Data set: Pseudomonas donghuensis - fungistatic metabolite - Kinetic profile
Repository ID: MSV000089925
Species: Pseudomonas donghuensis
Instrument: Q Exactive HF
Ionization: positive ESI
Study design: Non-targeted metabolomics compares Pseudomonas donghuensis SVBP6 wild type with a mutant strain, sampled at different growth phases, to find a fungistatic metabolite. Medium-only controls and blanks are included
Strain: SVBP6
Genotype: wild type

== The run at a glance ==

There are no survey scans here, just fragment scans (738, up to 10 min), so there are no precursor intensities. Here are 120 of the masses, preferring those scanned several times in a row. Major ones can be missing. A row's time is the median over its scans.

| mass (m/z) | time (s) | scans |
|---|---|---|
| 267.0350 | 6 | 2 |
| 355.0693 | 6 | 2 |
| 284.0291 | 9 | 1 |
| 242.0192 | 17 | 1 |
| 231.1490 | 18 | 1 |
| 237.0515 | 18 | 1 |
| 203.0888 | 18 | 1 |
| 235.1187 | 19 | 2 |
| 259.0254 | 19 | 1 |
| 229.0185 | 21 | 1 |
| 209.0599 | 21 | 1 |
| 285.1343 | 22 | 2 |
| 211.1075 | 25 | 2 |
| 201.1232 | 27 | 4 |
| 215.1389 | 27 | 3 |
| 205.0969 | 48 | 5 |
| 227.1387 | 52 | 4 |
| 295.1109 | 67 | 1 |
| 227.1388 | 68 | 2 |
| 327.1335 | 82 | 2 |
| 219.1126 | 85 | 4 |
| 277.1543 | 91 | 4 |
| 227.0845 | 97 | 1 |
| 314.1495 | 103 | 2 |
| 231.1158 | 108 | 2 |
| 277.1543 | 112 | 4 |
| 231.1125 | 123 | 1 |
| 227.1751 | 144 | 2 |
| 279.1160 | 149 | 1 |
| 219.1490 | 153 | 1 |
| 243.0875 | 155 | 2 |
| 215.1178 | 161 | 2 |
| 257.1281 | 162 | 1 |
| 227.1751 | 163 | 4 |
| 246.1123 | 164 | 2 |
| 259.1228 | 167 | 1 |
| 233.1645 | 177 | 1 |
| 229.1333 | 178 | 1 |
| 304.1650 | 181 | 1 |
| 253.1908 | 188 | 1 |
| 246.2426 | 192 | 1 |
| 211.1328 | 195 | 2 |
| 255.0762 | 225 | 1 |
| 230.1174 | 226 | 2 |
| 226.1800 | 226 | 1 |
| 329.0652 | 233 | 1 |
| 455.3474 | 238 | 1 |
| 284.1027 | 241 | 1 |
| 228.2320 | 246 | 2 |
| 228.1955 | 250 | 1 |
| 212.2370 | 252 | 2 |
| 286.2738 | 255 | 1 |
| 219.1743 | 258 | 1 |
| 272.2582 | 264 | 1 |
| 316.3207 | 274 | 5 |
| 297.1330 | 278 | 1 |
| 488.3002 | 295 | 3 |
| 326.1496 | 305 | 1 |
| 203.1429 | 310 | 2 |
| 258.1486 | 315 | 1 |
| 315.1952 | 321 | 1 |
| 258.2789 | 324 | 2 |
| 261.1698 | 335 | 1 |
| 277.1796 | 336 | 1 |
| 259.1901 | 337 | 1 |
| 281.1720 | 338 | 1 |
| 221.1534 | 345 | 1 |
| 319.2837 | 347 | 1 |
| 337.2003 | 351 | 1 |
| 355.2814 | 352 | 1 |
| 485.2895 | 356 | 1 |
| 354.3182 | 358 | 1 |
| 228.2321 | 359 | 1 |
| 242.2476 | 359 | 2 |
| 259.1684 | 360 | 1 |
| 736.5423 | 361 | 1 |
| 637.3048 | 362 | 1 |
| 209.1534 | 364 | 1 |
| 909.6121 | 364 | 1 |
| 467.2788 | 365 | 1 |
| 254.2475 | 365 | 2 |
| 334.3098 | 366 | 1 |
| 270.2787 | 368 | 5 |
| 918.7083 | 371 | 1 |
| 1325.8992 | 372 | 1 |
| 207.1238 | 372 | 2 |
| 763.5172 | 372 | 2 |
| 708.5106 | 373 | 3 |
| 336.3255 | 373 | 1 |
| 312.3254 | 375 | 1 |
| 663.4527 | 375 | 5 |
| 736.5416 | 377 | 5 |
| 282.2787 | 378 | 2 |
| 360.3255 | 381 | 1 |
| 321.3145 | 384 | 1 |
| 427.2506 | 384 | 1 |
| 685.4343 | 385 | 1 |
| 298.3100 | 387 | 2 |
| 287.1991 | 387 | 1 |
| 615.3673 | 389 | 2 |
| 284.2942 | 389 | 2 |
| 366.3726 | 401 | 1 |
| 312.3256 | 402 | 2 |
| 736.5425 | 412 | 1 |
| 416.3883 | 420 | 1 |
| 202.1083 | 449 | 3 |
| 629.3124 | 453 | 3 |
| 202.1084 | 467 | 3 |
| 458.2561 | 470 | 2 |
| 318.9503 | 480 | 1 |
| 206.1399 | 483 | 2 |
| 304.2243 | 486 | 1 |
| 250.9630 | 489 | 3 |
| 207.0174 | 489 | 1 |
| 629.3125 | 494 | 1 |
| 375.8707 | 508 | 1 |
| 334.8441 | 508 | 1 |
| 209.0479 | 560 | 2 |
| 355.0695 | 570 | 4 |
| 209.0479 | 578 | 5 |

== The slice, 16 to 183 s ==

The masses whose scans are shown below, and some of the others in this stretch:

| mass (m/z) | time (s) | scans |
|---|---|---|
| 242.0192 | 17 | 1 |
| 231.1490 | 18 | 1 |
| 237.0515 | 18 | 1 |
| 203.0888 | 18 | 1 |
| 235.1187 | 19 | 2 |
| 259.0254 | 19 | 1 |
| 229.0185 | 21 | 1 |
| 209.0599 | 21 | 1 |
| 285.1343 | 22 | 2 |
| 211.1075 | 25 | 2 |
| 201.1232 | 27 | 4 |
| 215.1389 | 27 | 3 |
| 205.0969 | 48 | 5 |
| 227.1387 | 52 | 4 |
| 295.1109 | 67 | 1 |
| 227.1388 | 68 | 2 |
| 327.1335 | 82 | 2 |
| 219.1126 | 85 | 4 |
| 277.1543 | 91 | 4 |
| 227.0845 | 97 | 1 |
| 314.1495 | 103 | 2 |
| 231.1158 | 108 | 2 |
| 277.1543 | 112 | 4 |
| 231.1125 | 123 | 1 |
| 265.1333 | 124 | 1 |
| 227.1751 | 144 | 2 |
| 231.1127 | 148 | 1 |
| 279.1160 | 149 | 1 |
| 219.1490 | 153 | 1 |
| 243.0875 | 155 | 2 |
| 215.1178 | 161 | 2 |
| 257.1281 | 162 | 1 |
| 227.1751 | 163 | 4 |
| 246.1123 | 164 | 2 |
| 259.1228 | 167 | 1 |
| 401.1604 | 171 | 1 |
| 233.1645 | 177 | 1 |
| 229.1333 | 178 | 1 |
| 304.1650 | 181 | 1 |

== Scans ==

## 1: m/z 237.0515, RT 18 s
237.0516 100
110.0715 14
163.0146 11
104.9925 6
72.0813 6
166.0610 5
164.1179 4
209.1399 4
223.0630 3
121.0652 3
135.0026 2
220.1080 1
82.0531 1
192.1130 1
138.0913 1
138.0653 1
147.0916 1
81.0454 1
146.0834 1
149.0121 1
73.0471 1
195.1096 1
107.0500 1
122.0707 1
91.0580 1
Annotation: Unknown.

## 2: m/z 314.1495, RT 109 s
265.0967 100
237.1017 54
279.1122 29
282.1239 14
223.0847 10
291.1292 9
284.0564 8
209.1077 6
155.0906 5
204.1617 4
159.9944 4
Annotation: Best ion formula, uncertain: C17H20N3O3+.
Assigned peaks:
  209.1077 C14H13N2+
  237.1017 C15H13N2O+ (C2H7NO2 lost)
  265.0967 C16H13N2O2+
  279.1122 C17H15N2O2+ (H2O + NH3 lost)
  282.1239 C16H16N3O2+ (CH4O lost)

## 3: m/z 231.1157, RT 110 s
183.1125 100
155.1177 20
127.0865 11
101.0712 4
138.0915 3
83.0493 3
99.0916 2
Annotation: Composition C10H19N2O2S+; not identified further. Class: Carboximidic acids and derivatives.
Assigned peaks:
  127.0865 C6H11N2O+
  155.1177 C8H15N2O+ (C2H4OS lost)
  183.1125 C9H15N2O2+ (CH4S lost)

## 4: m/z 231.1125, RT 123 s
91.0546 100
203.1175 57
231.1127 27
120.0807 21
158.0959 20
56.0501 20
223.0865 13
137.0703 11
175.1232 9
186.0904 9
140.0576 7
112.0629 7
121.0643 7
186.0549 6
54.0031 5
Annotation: Composition C13H15N2O2+; not identified further. May be an in-source fragment.
Assigned peaks:
  56.0501 C3H6N+
  91.0546 C7H7+
  120.0807 C8H10N+
  121.0643 C8H9O+
  137.0703 C7H9N2O+ (C6H6O lost)
  158.0959 C11H12N+ (C2H3NO2 lost)
  175.1232 C11H15N2+ (C2O2 lost)
  186.0549 C11H8NO2+ (C2H7N lost)
  186.0904 C12H12NO+ (CH3NO lost)
  203.1175 C12H15N2O+ (CO lost)
  231.1127 precursor

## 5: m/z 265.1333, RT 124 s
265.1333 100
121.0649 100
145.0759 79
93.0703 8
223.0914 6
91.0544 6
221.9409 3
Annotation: C17H17N2O+; most likely C17H16N2O as [M+H]+. No structure assigned.
Assigned peaks:
  91.0544 C7H7+
  93.0703 C7H9+
  121.0649 C8H9O+
  145.0759 C9H9N2+
  265.1333 precursor
Possible structures for C17H16N2O [M+H]+ (probability):
  Oc1ccc(CCN=Cc2c[nH]c3ccccc23)cc1 (in silico), p=13%
  other, p=87%

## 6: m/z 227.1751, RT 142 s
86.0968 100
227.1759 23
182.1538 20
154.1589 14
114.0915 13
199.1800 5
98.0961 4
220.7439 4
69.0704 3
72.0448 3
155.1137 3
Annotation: Composition C12H23N2O2+; not identified further.
Assigned peaks:
  86.0968 C5H12N+
  98.0961 C6H12N+
  114.0915 C6H12NO+
  154.1589 C10H20N+ (C2H3NO2 lost)
  182.1538 C11H20NO+ (CH3NO lost)
  199.1800 C11H23N2O+ (CO lost)
  227.1759 precursor

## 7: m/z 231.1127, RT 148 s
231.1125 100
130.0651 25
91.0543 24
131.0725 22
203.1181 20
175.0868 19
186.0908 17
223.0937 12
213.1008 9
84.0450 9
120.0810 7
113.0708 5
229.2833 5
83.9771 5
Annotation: Composition C13H15N2O2+; not identified further.
Assigned peaks:
  84.0450 C4H6NO+
  91.0543 C7H7+
  113.0708 C5H9N2O+
  120.0810 C8H10N+
  130.0651 C9H8N+
  131.0725 C9H9N+•
  175.0868 C10H11N2O+ (C3H4O lost)
  186.0908 C12H12NO+ (CH3NO lost)
  203.1181 C12H15N2O+ (CO lost)
  231.1125 precursor

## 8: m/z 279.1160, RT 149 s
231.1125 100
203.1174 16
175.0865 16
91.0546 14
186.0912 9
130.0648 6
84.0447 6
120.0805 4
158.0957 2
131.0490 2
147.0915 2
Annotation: C14H19N2O2S+; most likely C14H18N2O2S as [M+H]+. No structure assigned.
Assigned peaks:
  84.0447 C4H6NO+
  91.0546 C7H7+
  130.0648 C9H8N+
  175.0865 C10H11N2O+
  186.0912 C12H12NO+ (C2H7NOS lost)
  203.1174 C12H15N2O+ (C2H4OS lost)
  231.1125 C13H15N2O2+ (CH4S lost)
Possible structures for C14H18N2O2S [M+H]+ (probability):
  3-benzyl-6-(2-methylsulfanylethyl)piperazine-2,5-dione, CSCCC1NC(=O)C(Cc2ccccc2)NC1=O (in silico), p=21%
  other, p=79%

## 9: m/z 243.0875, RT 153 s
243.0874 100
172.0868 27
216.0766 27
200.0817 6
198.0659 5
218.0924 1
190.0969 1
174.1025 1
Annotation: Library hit: lumichrome; C12H10N4O2; [M+H]+; Cc1cc2nc3nc(O)nc(O)c3nc2cc1C.
Assigned peaks:
  172.0868 C10H10N3+ (C2HNO2 lost)
  198.0659 C11H8N3O+ (CH3NO lost)
  200.0817 C11H10N3O+ (HNCO lost)
  216.0766 C11H10N3O2+ (HCN lost)
  243.0874 precursor

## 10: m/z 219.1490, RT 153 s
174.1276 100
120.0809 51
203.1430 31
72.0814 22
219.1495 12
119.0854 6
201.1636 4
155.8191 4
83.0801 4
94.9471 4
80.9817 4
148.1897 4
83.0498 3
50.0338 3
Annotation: Composition C13H19N2O+; not identified further. Class: Carboxylic acids and derivatives.
Assigned peaks:
  72.0814 C4H10N+
  119.0854 C9H11+
  120.0809 C8H10N+ (C5H9NO lost)
  174.1276 C12H16N+ (CH3NO lost)
  219.1495 precursor
Possible structures (probability):
  3-benzyl-6,6-dimethylpiperazin-2-one, CC1(C)CNC(Cc2ccccc2)C(=O)N1 as [M+H]+, p=14%
  2-[(2-hydroxy-2-phenylethyl)amino]-3-methylbutanamide, CC(C)C(NCC(O)c1ccccc1)C(N)=O as [M+H-H2O]+, p=4%
  other, p=82%

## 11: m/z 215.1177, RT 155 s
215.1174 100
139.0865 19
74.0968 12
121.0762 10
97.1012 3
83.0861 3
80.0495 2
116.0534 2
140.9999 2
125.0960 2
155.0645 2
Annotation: C13H15N2O+; most likely C13H14N2O as [M+H]+. No structure assigned.
Assigned peaks:
  80.0495 C5H6N+
  83.0861 C6H11+
  121.0762 C7H9N2+ (C6H6O lost)
  139.0865 C7H11N2O+ (C6H4 lost)
  215.1174 precursor
Possible structures for C13H14N2O [M+H]+ (probability):
  4-[(5,6-dimethylpyrazin-2-yl)methyl]phenol, Cc1ncc(Cc2ccc(O)cc2)nc1C, p=11%
  Cc1cnc(C)c(Cc2ccc(O)cc2)n1 (in silico), p=5%
  other, p=84%

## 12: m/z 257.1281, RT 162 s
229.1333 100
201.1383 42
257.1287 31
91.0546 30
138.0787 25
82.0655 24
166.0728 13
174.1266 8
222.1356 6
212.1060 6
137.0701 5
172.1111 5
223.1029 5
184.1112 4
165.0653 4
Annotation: Composition C15H17N2O2+; not identified further.
Assigned peaks:
  82.0655 C5H8N+
  91.0546 C7H7+
  137.0701 C7H9N2O+
  138.0787 C7H10N2O+•
  165.0653 C8H9N2O2+ (C7H8 lost)
  166.0728 C8H10N2O2+•
  172.1111 C12H14N+ (C3H3NO2 lost)
  184.1112 C13H14N+ (C2H3NO2 lost)
  201.1383 C13H17N2+ (C2O2 lost)
  229.1333 C14H17N2O+ (CO lost)
  257.1287 precursor

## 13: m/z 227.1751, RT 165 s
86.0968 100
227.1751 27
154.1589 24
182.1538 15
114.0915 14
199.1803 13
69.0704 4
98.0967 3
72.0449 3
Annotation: Composition C12H23N2O2+; not identified further.
Assigned peaks:
  69.0704 C5H9+
  86.0968 C5H12N+
  114.0915 C6H12NO+
  154.1589 C10H20N+ (C2H3NO2 lost)
  182.1538 C11H20NO+ (CH3NO lost)
  199.1803 C11H23N2O+ (CO lost)
  227.1751 precursor

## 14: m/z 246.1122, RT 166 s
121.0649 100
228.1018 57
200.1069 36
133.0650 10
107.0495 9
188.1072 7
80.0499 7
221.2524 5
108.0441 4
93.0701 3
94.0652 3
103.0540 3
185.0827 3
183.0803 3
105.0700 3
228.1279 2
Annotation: Composition C14H16NO3+; not identified further.
Assigned peaks:
  80.0499 C5H6N+
  107.0495 C7H7O+
  121.0649 C8H9O+
  133.0650 C9H9O+
  188.1072 C12H14NO+ (C2H2O2 lost)
  200.1069 C13H14NO+ (CH2O2 lost)
  228.1018 C14H14NO2+ (H2O lost)

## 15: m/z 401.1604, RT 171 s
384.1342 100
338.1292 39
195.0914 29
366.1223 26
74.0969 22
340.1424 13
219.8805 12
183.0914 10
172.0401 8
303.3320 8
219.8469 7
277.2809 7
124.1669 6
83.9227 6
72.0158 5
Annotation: Composition C23H21N4O3+; not identified further.
Assigned peaks:
  172.0401 C10H6NO2+
  183.0914 C12H11N2+
  195.0914 C13H11N2+
  338.1292 C22H16N3O+ (CH5NO2 lost)
  384.1342 C23H18N3O3+ (NH3 lost)

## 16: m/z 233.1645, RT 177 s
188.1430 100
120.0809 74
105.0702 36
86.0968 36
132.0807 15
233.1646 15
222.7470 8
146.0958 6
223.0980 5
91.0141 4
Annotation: Composition C14H21N2O+; not identified further. Class: Carboxylic acids and derivatives.
Assigned peaks:
  86.0968 C5H12N+
  105.0702 C8H9+
  120.0809 C8H10N+
  132.0807 C9H10N+
  146.0958 C10H12N+ (C4H9NO lost)
  188.1430 C13H18N+ (CH3NO lost)
  233.1646 precursor

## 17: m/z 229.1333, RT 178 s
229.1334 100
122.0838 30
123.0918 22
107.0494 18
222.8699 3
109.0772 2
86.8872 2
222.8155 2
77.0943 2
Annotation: C14H17N2O+; most likely C14H16N2O as [M+H]+. No structure assigned.
Assigned peaks:
  107.0494 C7H7O+
  122.0838 C7H10N2+•
  123.0918 C7H11N2+
  229.1334 precursor

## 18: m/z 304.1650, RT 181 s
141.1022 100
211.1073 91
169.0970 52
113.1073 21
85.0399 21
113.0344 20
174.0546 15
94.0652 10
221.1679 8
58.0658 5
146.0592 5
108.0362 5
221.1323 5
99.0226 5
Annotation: C16H22N3O3+; most likely C16H21N3O3 as [M+H]+. No structure assigned.
Assigned peaks:
  58.0658 C3H8N+
  85.0399 C3H5N2O+
  94.0652 C6H8N+
  113.0344 C4H5N2O2+
  113.1073 C6H13N2+
  141.1022 C7H13N2O+
  146.0592 C9H8NO+
  169.0970 C8H13N2O2+
  174.0546 C10H8NO2+
  211.1073 C10H15N2O3+ (C6H7N lost)
Possible structures for C16H21N3O3 [M+H]+ (probability):
  CC(C)CC1NC(=O)C(CC(=O)Nc2ccccc2)NC1=O (in silico), p=16%
  other, p=84%

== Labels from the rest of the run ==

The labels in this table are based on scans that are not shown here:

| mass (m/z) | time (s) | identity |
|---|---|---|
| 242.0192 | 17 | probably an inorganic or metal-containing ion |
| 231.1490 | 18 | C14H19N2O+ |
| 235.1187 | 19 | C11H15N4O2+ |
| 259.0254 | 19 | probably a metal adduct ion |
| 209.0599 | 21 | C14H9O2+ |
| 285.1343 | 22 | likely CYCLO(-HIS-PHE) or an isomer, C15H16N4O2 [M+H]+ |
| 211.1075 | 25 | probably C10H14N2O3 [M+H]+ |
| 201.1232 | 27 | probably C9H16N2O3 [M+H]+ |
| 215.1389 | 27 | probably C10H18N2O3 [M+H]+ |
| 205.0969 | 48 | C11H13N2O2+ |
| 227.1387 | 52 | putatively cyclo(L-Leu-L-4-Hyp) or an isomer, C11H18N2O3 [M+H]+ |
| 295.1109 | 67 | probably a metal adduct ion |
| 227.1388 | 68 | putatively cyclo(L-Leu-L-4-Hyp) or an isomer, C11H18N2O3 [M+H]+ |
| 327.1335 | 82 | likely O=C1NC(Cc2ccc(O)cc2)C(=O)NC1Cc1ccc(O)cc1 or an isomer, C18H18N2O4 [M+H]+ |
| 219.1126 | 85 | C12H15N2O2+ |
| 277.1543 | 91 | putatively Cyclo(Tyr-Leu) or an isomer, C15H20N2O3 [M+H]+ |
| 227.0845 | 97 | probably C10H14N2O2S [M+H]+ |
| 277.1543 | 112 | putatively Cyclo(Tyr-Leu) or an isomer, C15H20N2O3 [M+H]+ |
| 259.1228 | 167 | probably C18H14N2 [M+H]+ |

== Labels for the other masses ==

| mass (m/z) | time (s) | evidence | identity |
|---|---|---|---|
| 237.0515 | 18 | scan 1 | unknown |
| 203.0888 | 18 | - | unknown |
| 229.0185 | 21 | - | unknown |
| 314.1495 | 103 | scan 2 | tentatively C17H20N3O3+ |
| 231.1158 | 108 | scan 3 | C10H19N2O2S+ |
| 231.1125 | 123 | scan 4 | C13H15N2O2+ |
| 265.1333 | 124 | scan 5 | probably C17H16N2O [M+H]+ |
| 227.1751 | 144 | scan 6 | C12H23N2O2+ |
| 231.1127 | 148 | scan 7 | C13H15N2O2+ |
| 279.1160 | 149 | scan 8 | probably C14H18N2O2S [M+H]+ |
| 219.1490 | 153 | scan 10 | C13H19N2O+ |
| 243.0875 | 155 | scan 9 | putatively lumichrome, C12H10N4O2 [M+H]+ |
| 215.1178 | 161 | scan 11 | probably C13H14N2O [M+H]+ |
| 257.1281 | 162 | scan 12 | C15H17N2O2+ |
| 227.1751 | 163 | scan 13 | C12H23N2O2+ |
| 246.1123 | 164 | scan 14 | C14H16NO3+ |
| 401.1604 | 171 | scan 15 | C23H21N4O3+ |
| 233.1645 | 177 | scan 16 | C14H21N2O+ |
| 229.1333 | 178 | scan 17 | probably C14H16N2O [M+H]+ |
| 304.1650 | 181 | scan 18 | probably C16H21N3O3 [M+H]+ |